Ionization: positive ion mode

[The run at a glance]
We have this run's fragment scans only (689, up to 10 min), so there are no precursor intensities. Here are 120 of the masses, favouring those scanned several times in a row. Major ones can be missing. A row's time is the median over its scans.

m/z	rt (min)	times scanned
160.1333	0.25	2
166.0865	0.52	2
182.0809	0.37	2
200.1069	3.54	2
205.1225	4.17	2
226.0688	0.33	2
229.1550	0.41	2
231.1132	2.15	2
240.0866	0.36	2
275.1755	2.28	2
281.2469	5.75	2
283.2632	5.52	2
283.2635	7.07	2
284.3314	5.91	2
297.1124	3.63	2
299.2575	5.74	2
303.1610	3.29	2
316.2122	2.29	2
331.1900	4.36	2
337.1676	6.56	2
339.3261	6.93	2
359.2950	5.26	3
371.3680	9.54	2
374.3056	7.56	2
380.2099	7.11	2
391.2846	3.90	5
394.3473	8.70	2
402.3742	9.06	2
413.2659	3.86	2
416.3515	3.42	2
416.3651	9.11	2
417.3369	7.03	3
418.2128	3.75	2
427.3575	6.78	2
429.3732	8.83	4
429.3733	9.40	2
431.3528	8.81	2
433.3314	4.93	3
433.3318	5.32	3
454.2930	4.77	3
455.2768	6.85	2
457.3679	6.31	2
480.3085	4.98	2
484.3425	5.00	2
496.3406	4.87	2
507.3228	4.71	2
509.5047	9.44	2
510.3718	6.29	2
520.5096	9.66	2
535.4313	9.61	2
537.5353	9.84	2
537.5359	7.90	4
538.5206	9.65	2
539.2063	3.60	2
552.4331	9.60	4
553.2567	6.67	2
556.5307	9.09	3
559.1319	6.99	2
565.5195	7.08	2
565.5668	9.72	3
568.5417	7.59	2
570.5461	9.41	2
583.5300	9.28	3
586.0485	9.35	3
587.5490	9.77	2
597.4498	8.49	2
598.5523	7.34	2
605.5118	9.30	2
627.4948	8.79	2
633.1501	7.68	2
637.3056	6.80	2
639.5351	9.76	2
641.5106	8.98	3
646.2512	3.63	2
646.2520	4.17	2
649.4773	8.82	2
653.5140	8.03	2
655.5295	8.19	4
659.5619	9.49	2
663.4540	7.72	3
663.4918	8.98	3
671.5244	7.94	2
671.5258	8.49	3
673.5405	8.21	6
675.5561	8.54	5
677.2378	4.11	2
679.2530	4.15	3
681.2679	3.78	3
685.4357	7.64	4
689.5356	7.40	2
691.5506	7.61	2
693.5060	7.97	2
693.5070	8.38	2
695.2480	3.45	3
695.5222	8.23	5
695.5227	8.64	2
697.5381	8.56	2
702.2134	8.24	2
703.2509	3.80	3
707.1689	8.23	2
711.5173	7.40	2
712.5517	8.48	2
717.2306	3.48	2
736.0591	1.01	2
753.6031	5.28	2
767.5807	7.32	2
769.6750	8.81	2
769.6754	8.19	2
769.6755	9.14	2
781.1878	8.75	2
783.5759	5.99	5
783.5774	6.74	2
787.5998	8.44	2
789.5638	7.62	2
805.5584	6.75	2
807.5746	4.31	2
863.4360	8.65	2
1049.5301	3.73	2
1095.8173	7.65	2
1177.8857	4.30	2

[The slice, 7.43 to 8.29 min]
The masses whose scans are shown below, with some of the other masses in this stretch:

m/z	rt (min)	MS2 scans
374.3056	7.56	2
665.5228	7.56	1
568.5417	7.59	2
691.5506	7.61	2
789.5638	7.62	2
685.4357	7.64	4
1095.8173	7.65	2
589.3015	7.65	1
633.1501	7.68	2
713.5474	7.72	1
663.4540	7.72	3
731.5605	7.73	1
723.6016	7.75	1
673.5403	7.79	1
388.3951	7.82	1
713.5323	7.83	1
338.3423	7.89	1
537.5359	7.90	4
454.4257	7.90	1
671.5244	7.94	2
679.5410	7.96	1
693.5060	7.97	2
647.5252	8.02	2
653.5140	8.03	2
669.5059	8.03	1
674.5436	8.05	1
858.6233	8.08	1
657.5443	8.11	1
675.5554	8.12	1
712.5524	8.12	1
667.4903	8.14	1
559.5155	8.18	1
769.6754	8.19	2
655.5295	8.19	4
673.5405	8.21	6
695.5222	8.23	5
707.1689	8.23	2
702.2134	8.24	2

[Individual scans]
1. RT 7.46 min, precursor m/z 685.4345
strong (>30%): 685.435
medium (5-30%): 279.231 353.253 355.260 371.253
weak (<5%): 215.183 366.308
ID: The ion is C42H63NaO4P+. This ion alone may not settle the call.

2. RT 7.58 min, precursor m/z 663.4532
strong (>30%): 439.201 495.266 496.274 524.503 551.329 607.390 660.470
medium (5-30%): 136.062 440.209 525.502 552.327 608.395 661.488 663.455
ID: Likely Tris(2,4-di-tert-butylphenyl)phosphate, CC(C)(C)c1ccc(OP(=O)(Oc2ccc(C(C)(C)C)cc2C(C)(C)C)Oc2ccc(C(C)(C)C)cc2C(C)(C)C)c(C(C)(C)C)c1 or a close isomer (C42H63O4P, [M+H]+).

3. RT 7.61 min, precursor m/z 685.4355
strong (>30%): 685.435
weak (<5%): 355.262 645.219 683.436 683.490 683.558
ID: The ion is C42H63NaO4P+. This ion alone may not settle the call.

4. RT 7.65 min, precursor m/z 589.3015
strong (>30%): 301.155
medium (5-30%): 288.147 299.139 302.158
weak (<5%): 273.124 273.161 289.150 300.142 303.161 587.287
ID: Likely formula C33H40N4O6 ([M+H]+, ion C33H41N4O6+). Class: Tetrapyrroles and derivatives.
Peaks:
- 301.155 C17H21N2O3+
- 299.139 C17H19N2O3+
- 288.147 C16H20N2O3+•
Chance of each structure for C33H40N4O6 [M+H]+:
- 0.25 CCC1=C(C)C(=Cc2[nH]c(Cc3[nH]c(C=C4NC(=O)C(CC)=C4C)c(C)c3CCC(=O)O)c(CCC(=O)O)c2C)NC1=O
- 0.20 CCC1=C(C)C(=Cc2[nH]c(Cc3[nH]c(C=C4NC(=O)C(C)=C4CC)c(C)c3CCC(=O)O)c(CCC(=O)O)c2C)NC1=O
- 0.06 CCC1=C(C)C(=O)N=C1Cc1[nH]c(Cc2[nH]c(CC3=NC(=O)C(C)=C3CC)c(C)c2CCC(=O)O)c(CCC(=O)O)c1C
- 0.04 CCC1=C(C)C(=O)NC1=Cc1[nH]c(Cc2[nH]c(CC3=NC(=O)C(C)=C3CC)c(CCC(=O)O)c2C)c(C)c1CCC(=O)O
- 0.45 not listed

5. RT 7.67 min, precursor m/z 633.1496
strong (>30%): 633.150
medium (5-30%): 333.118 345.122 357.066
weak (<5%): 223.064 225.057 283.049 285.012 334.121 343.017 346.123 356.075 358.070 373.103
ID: Likely siloxane background ion. A better scan would help confirm this.

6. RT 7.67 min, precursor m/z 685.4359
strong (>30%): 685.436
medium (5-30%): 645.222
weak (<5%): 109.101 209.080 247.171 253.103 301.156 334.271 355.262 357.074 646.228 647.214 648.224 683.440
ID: The ion is C42H63NaO4P+. This ion alone may not settle the call.

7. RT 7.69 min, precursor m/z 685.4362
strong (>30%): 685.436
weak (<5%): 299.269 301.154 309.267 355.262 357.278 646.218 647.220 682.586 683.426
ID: The ion is C42H63NaO4P+. This ion alone may not settle the call.

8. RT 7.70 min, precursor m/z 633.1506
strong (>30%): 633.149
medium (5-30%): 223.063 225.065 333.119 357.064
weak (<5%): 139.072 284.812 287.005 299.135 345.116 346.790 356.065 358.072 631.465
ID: Likely siloxane background ion. A better scan would help confirm this.

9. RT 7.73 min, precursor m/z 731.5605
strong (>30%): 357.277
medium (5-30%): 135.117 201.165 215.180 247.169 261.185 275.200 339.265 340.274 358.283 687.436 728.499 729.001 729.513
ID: Ion formula probably C48H75O5+. A better scan would help confirm this.
Peaks:
- 357.277 C24H37O2+
- 275.200 C18H27O2+
- 261.185 C17H25O2+
- 247.169 C16H23O2+
- 215.180 C16H23+
- 135.117 C10H15+
Chance of each structure for C48H74O5 [M+H]+:
- 0.28 CCC=CCC=CCC=CCC=CCC=CCC=CCCCCC(=O)OC1CCC2(C)C(CCC3C2CC(O)C2(C)C(C(C)CCC(=O)O)CCC32)C1
- 0.05 CC1(C)C2CCC1(C)C1OC(C3C(OC4OC5C(C4C4CC6C7CCC(C)(C6O4)C7(C)C)C4CCC5(C)C4(C)C)OC4C3C3CCC4(C)C3(C)C)CC21
- 0.67 not listed

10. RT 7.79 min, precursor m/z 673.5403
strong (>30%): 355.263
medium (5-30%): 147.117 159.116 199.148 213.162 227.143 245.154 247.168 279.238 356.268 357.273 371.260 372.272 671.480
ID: Likely CCCCCCCCC=CCCCCCCCC(=O)OC1CCC2(C)C(C1)CC(O)C1C2CC(O)C2(C)C(C(C)CCC(=O)O)CCC12 or a close isomer (C42H72O6, [M+H]+). Class: Steroids and steroid derivatives.
Peaks:
- 371.260 C24H35O3+
- 355.263 C24H35O2+
- 247.168 C16H23O2+
- 245.154 C16H21O2+
- 227.143 C16H19O+
- 199.148 C15H19+
- 147.117 C11H15+
Chance of each structure for C42H72O6 [M+H]+:
- 0.24 CCCCCCCCC=CCCCCCCCC(=O)OC1CCC2(C)C(C1)CC(O)C1C2CC(O)C2(C)C(C(C)CCC(=O)O)CCC12
- 0.04 CCCCCCCCC=CCCCCCCCC(=O)C1(O)CCC2(C)C(CC(O)C3C2CC(O)C2(C)C(C(C)CCC(=O)O)CCC32)C1
- 0.72 not listed

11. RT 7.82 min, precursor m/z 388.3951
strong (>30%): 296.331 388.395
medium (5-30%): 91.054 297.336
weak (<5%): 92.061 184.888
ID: N-Benzyldimethylstearyl ammonium, CCCCCCCCCCCCCCCCCC[N+](C)(C)Cc1ccccc1 or a close isomer (C27H50N, [M]+). Class: Benzene and substituted derivatives.
Peaks:
- 388.395 C27H50N+ (precursor)
- 296.331 C20H42N+ (C7H8 lost)
- 91.054 C7H7+

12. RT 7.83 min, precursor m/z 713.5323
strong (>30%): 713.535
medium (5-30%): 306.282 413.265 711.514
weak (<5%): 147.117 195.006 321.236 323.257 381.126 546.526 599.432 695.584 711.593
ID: Ion formula probably C42H74NaO7+. This ion alone may not settle the call.

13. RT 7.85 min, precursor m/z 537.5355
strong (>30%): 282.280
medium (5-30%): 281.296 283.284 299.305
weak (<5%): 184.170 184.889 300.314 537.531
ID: Tentatively N-[2-(hexadecanoylamino)ethyl]hexadecanamide, CCCCCCCCCCCCCCCC(=O)NCCNC(=O)CCCCCCCCCCCCCCC or a related isomer (C34H68N2O2, [M+H]+). Class: Fatty Acyls.
Peaks:
- 537.531 C34H69N2O2+ (precursor)
- 299.305 C18H39N2O+
- 282.280 C18H36NO+
- 281.296 C18H37N2+

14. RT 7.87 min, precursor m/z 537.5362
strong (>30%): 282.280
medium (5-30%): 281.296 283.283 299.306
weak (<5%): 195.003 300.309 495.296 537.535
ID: Tentatively N-[2-(hexadecanoylamino)ethyl]hexadecanamide, CCCCCCCCCCCCCCCC(=O)NCCNC(=O)CCCCCCCCCCCCCCC or a related isomer (C34H68N2O2, [M+H]+). Class: Fatty Acyls.
Peaks:
- 537.535 C34H69N2O2+ (precursor)
- 299.306 C18H39N2O+
- 282.280 C18H36NO+
- 281.296 C18H37N2+

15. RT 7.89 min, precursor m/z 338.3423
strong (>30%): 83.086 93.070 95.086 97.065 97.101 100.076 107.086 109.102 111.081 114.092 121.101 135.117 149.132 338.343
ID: Likely formula C22H43NO ([M+H]+, ion C22H44NO+). Class: Fatty Acyls.
Peaks:
- 338.343 C22H44NO+ (precursor)
- 149.132 C11H17+
- 135.117 C10H15+
- 121.101 C9H13+
- 114.092 C6H12NO+
- 111.081 C7H11O+
- 109.102 C8H13+
- 107.086 C8H11+
- 100.076 C5H10NO+
- 97.101 C7H13+
- 97.065 C6H9O+
- 95.086 C7H11+
- 93.070 C7H9+
- 83.086 C6H11+

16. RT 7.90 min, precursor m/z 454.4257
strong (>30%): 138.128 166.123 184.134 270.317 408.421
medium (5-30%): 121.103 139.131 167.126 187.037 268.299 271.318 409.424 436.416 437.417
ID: Tentatively 10-(octadecylamino)-10-oxodecanoic acid, CCCCCCCCCCCCCCCCCCNC(=O)CCCCCCCCC(=O)O or a related isomer (C28H55NO3, [M+H]+). Class: Fatty Acyls.
Peaks:
- 436.416 C28H54NO2+ (H2O lost)
- 408.421 C27H54NO+ (CH2O2 lost)
- 270.317 C18H40N+
- 184.134 C10H18NO2+
- 166.123 C10H16NO+
- 138.128 C9H16N+

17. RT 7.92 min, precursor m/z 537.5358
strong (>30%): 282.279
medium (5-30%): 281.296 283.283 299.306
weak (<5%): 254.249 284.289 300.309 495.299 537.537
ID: Tentatively N-[2-(hexadecanoylamino)ethyl]hexadecanamide, CCCCCCCCCCCCCCCC(=O)NCCNC(=O)CCCCCCCCCCCCCCC or a related isomer (C34H68N2O2, [M+H]+). Class: Fatty Acyls.
Peaks:
- 537.537 C34H69N2O2+ (precursor)
- 299.306 C18H39N2O+
- 282.279 C18H36NO+
- 281.296 C18H37N2+

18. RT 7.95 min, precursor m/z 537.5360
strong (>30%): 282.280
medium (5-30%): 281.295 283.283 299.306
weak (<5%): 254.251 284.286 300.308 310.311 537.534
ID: Tentatively N-[2-(hexadecanoylamino)ethyl]hexadecanamide, CCCCCCCCCCCCCCCC(=O)NCCNC(=O)CCCCCCCCCCCCCCC or a related isomer (C34H68N2O2, [M+H]+). Class: Fatty Acyls.
Peaks:
- 537.534 C34H69N2O2+ (precursor)
- 299.306 C18H39N2O+
- 282.280 C18H36NO+
- 281.295 C18H37N2+

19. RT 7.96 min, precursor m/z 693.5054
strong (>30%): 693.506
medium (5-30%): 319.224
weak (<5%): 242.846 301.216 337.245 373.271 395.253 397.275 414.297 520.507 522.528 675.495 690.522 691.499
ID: Likely formula C42H70O6 ([M+Na]+, ion C42H70NaO6+). Class: Steroids and steroid derivatives. This ion alone may not settle the call.
Peaks:
- 675.495 C42H68NaO5+ (H2O lost)
- 397.275 C26H37O3+
- 373.271 C22H38NaO3+
- 319.224 C18H32NaO3+
- 301.216 C20H29O2+

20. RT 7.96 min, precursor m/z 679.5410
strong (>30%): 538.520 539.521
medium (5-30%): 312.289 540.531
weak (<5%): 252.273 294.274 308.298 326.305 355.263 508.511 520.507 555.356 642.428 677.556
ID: Likely formula C36H75N2O7P ([M+H]+, ion C36H76N2O7P+). Class: Organic phosphoric acids and derivatives.
Peaks:
- 538.520 C34H68NO3+
- 326.305 C20H40NO2+
- 312.289 C19H38NO2+

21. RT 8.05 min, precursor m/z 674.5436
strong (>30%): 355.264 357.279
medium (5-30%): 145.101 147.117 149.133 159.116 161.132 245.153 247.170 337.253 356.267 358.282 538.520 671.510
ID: Likely CCCCCCCCC=CCCCCCCCC(=O)OC1CCC2(C)C(C1)CC(O)C1C2CC(O)C2(C)C(C(C)CCC(=O)O)CCC12 or a close isomer (C42H72O6, [M+H]+). The selected precursor is its M+1 isotope peak.

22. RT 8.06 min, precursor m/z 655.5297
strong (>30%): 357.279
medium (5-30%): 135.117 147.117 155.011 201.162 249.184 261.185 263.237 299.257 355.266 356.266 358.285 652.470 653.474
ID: Likely CCCCCC=CCC=CCCCCCCCC(=O)OC1CCC2(C)C(CCC3C2CC(O)C2(C)C(C(C)CCC(=O)O)CCC32)C1 or a close isomer (C42H70O5, [M+H]+).
Peaks:
- 357.279 C24H37O2+
- 299.257 C18H35O3+
- 263.237 C18H31O+
- 261.185 C17H25O2+
- 249.184 C16H25O2+
- 147.117 C11H15+
- 135.117 C10H15+
Chance of each structure for C42H70O5 [M+H]+:
- 0.37 CCCCCC=CCC=CCCCCCCCC(=O)OC1CCC2(C)C(CCC3C2CC(O)C2(C)C(C(C)CCC(=O)O)CCC32)C1
- 0.08 CCCCCC=CCC=CCCCCCCCC(=O)OC1CCC2(C)C(C1)CC(O)C1C2CCC2(C)C(C(C)CCC(=O)O)CCC12 (in silico)
- 0.55 not listed

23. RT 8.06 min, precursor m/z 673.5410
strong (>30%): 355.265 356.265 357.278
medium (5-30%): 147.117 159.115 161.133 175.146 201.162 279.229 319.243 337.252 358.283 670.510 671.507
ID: Likely CCCCCCCCC=CCCCCCCCC(=O)OC1CCC2(C)C(C1)CC(O)C1C2CC(O)C2(C)C(C(C)CCC(=O)O)CCC12 or a close isomer (C42H72O6, [M+H]+). Class: Steroids and steroid derivatives.
Peaks:
- 357.278 C24H37O2+
- 355.265 C24H35O2+
- 337.252 C24H33O+
- 319.243 C24H31+
- 161.133 C12H17+
- 147.117 C11H15+
Chance of each structure for C42H72O6 [M+H]+:
- 0.08 CCCCCCCCC=CCCCCCCCC(=O)OC1CCC2(C)C(C1)CC(O)C1C2CC(O)C2(C)C(C(C)CCC(=O)O)CCC12
- 0.03 CCCCCCC(O)CC=CCCCCCCCC(=O)OC1CCC2(C)C(CCC3C2CC(O)C2(C)C(C(C)CCC(=O)O)CCC32)C1 (in silico)
- 0.89 not listed

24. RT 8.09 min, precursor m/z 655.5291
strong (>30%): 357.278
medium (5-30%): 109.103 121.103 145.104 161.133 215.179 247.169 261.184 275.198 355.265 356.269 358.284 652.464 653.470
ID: Comes out with scan 23, and together they fit one molecule, C42H72O6, as [M+H]+ there and [M+H-H2O]+ here. Going by this scan only: Tentatively CCCCCC=CCC=CCCCCCCCC(=O)OC1CCC2(C)C(CCC3C2CC(O)C2(C)C(C(C)CCC(=O)O)CCC32)C1 or a related isomer (C42H70O5, [M+H]+). A better scan would help confirm this.
Peaks:
- 357.278 C24H37O2+
- 261.184 C17H25O2+
- 247.169 C16H23O2+
- 215.179 C16H23+
- 161.133 C12H17+
Chance of each structure for C42H70O5 [M+H]+:
- 0.38 CCCCCC=CCC=CCCCCCCCC(=O)OC1CCC2(C)C(CCC3C2CC(O)C2(C)C(C(C)CCC(=O)O)CCC32)C1
- 0.62 not listed

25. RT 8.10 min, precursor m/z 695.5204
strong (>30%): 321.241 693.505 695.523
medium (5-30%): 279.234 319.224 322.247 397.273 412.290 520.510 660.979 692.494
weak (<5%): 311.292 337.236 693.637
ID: Elutes with scan 23, and the two masses fit one molecule, C42H72O6, as [M+H]+ there and [M+Na]+ here. The ion is then C42H72NaO6+.

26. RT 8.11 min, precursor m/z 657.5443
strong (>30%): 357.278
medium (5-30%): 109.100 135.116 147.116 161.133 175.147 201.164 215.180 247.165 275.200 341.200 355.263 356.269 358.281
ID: Likely formula C42H72O5 ([M+H]+, ion C42H73O5+). Class: Steroids and steroid derivatives.
Peaks:
- 357.278 C24H37O2+
- 355.263 C24H35O2+
- 275.200 C18H27O2+
- 215.180 C16H23+
- 201.164 C15H21+
- 175.147 C13H19+
- 161.133 C12H17+
- 147.116 C11H15+
- 135.116 C10H15+

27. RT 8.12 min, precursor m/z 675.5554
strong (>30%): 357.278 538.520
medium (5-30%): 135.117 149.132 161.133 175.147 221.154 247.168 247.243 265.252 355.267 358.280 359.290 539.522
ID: Ion formula probably C42H75O6+. A better scan would help confirm this.

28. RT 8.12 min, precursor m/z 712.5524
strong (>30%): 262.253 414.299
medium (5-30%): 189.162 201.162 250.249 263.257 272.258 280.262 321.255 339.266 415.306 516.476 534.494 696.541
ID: Tentatively CCCCCC=CCC=CCCCCCCCC(=O)OC1CCC2(C)C(CCC3C2CC(O)C2(C)C(C(C)CCC(=O)NCC(=O)O)CCC32)C1 or a related isomer (C44H73NO6, [M+H]+). A better scan would help confirm this.
Peaks:
- 516.476 C34H62NO2+
- 415.306 C23H43O6+
- 414.299 C26H40NO3+
- 280.262 C18H34NO+
- 272.258 C16H34NO2+
- 262.253 C18H32N+

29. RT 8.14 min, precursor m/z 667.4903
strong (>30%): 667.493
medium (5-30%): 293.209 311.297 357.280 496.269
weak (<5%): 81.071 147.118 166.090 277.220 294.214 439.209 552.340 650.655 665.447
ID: Ion formula probably C40H68NaO6+.

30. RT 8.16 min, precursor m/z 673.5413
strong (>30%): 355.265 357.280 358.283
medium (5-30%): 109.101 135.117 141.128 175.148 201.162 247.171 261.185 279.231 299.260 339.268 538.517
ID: Tentatively CCCCCCCCC=CCCCCCCCC(=O)OC1CCC2(C)C(C1)CC(O)C1C2CC(O)C2(C)C(C(C)CCC(=O)O)CCC12 or a related isomer (C42H72O6, [M+H]+).
Peaks:
- 357.280 C24H37O2+
- 355.265 C24H35O2+
- 339.268 C24H35O+
- 299.260 C18H35O3+
- 279.231 C18H31O2+
- 261.185 C17H25O2+
- 175.148 C13H19+
- 135.117 C10H15+
- 109.101 C8H13+

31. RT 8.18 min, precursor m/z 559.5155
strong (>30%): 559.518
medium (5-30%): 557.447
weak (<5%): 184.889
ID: Ion formula probably C34H68N2NaO2+. This ion alone may not settle the call.

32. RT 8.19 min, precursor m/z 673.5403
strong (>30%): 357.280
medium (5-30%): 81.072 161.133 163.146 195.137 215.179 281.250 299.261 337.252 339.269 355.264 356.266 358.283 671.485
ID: Likely CCCCCCCCC=CCCCCCCCC(=O)OC1CCC2(C)C(C1)CC(O)C1C2CC(O)C2(C)C(C(C)CCC(=O)O)CCC12 or a close isomer (C42H72O6, [M+H]+). Class: Steroids and steroid derivatives.
Peaks:
- 357.280 C24H37O2+
- 355.264 C24H35O2+
- 339.269 C24H35O+
- 337.252 C24H33O+
- 215.179 C16H23+
- 161.133 C12H17+

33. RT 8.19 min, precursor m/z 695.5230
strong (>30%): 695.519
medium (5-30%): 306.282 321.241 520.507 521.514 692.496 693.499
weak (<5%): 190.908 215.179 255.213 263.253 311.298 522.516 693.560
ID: Appears at about the same time as scan 23, and together they fit one molecule, C42H72O6, as [M+H]+ there and [M+Na]+ here. The ion is then C42H72NaO6+.

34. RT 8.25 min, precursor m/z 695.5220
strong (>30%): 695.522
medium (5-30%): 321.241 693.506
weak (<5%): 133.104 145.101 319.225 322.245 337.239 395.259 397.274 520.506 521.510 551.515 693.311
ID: Elutes with scan 23, and together they fit one molecule, C42H72O6, as [M+H]+ there and [M+Na]+ here. The ion is then C42H72NaO6+.
Peaks:
- 695.522 C42H72NaO6+ (precursor)
- 551.515 C37H68NaO+
- 521.510 C38H65+
- 397.274 C26H37O3+
- 337.239 C20H33O4+
- 319.225 C18H32NaO3+
- 145.101 C11H13+

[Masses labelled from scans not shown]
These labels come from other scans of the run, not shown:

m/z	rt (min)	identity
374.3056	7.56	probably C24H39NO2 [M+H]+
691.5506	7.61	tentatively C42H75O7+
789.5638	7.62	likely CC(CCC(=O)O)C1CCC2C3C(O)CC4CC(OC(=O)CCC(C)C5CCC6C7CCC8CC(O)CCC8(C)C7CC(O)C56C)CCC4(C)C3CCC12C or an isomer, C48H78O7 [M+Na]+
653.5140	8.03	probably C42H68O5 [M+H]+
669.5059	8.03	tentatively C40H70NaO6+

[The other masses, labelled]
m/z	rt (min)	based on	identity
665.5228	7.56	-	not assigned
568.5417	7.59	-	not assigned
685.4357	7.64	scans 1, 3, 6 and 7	probably C42H63NaO4P+
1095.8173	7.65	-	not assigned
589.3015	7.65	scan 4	probably C33H40N4O6 [M+H]+
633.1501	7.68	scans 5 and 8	probably a siloxane background ion
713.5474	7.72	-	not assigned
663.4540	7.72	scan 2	likely Tris(2,4-di-tert-butylphenyl)phosphate or an isomer, C42H63O4P [M+H]+, usually a lab contaminant
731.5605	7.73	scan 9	tentatively C48H75O5+
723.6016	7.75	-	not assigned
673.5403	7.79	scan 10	likely CCCCCCCCC=CCCCCCCCC(=O)OC1CCC2(C)C(C1)CC(O)C1C2CC(O)C2(C)C(C(C)CCC(=O)O)CCC12 or an isomer, C42H72O6 [M+H]+
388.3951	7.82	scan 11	N-Benzyldimethylstearyl ammonium or an isomer, C27H50N [M]+, usually a lab contaminant
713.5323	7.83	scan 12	tentatively C42H74NaO7+
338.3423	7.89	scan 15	probably C22H43NO [M+H]+
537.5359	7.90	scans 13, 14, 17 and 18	tentatively N-[2-(hexadecanoylamino)ethyl]hexadecanamide or an isomer, C34H68N2O2 [M+H]+, usually a lab contaminant
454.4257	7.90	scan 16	tentatively 10-(octadecylamino)-10-oxodecanoic acid or an isomer, C28H55NO3 [M+H]+, usually a lab contaminant
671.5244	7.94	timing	probably [M+H]+ of the molecule that gives 693.5060 (C42H70O6)
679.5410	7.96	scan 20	probably C36H75N2O7P [M+H]+
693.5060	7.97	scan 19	probably C42H70O6 [M+Na]+
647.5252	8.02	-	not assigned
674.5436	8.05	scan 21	perhaps an isotope peak of C42H73O6+
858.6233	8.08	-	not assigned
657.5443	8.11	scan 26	probably C42H72O5 [M+H]+
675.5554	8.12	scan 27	tentatively C42H75O6+
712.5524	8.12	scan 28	tentatively CCCCCC=CCC=CCCCCCCCC(=O)OC1CCC2(C)C(CCC3C2CC(O)C2(C)C(C(C)CCC(=O)NCC(=O)O)CCC32)C1 or an isomer, C44H73NO6 [M+H]+
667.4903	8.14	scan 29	tentatively C40H68NaO6+
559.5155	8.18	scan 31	tentatively C34H68N2NaO2+
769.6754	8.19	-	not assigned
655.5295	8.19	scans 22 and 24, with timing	likely CCCCCC=CCC=CCCCCCCCC(=O)OC1CCC2(C)C(CCC3C2CC(O)C2(C)C(C(C)CCC(=O)O)CCC32)C1 or an isomer, C42H70O5 [M+H]+, though it may just be [M+H-H2O]+ of the molecule that gives 673.5405 (C42H72O6)
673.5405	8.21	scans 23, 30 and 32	likely CCCCCCCCC=CCCCCCCCC(=O)OC1CCC2(C)C(C1)CC(O)C1C2CC(O)C2(C)C(C(C)CCC(=O)O)CCC12 or an isomer, C42H72O6 [M+H]+
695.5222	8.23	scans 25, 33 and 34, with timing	probably [M+Na]+ of the molecule that gives 673.5405 (C42H72O6)
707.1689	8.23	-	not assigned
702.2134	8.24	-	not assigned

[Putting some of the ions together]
- At 7.97 min, 2 masses probably come from one molecule, C42H70O6: 693.5060 [M+Na]+ and 671.5244 [M+H]+.
- At 8.21 min, 2 masses probably come from one molecule, likely CCCCCCCCC=CCCCCCCCC(=O)OC1CCC2(C)C(C1)CC(O)C1C2CC(O)C2(C)C(C(C)CCC(=O)O)CCC12 or an isomer (C42H72O6): 673.5405 [M+H]+ and 695.5222 [M+Na]+.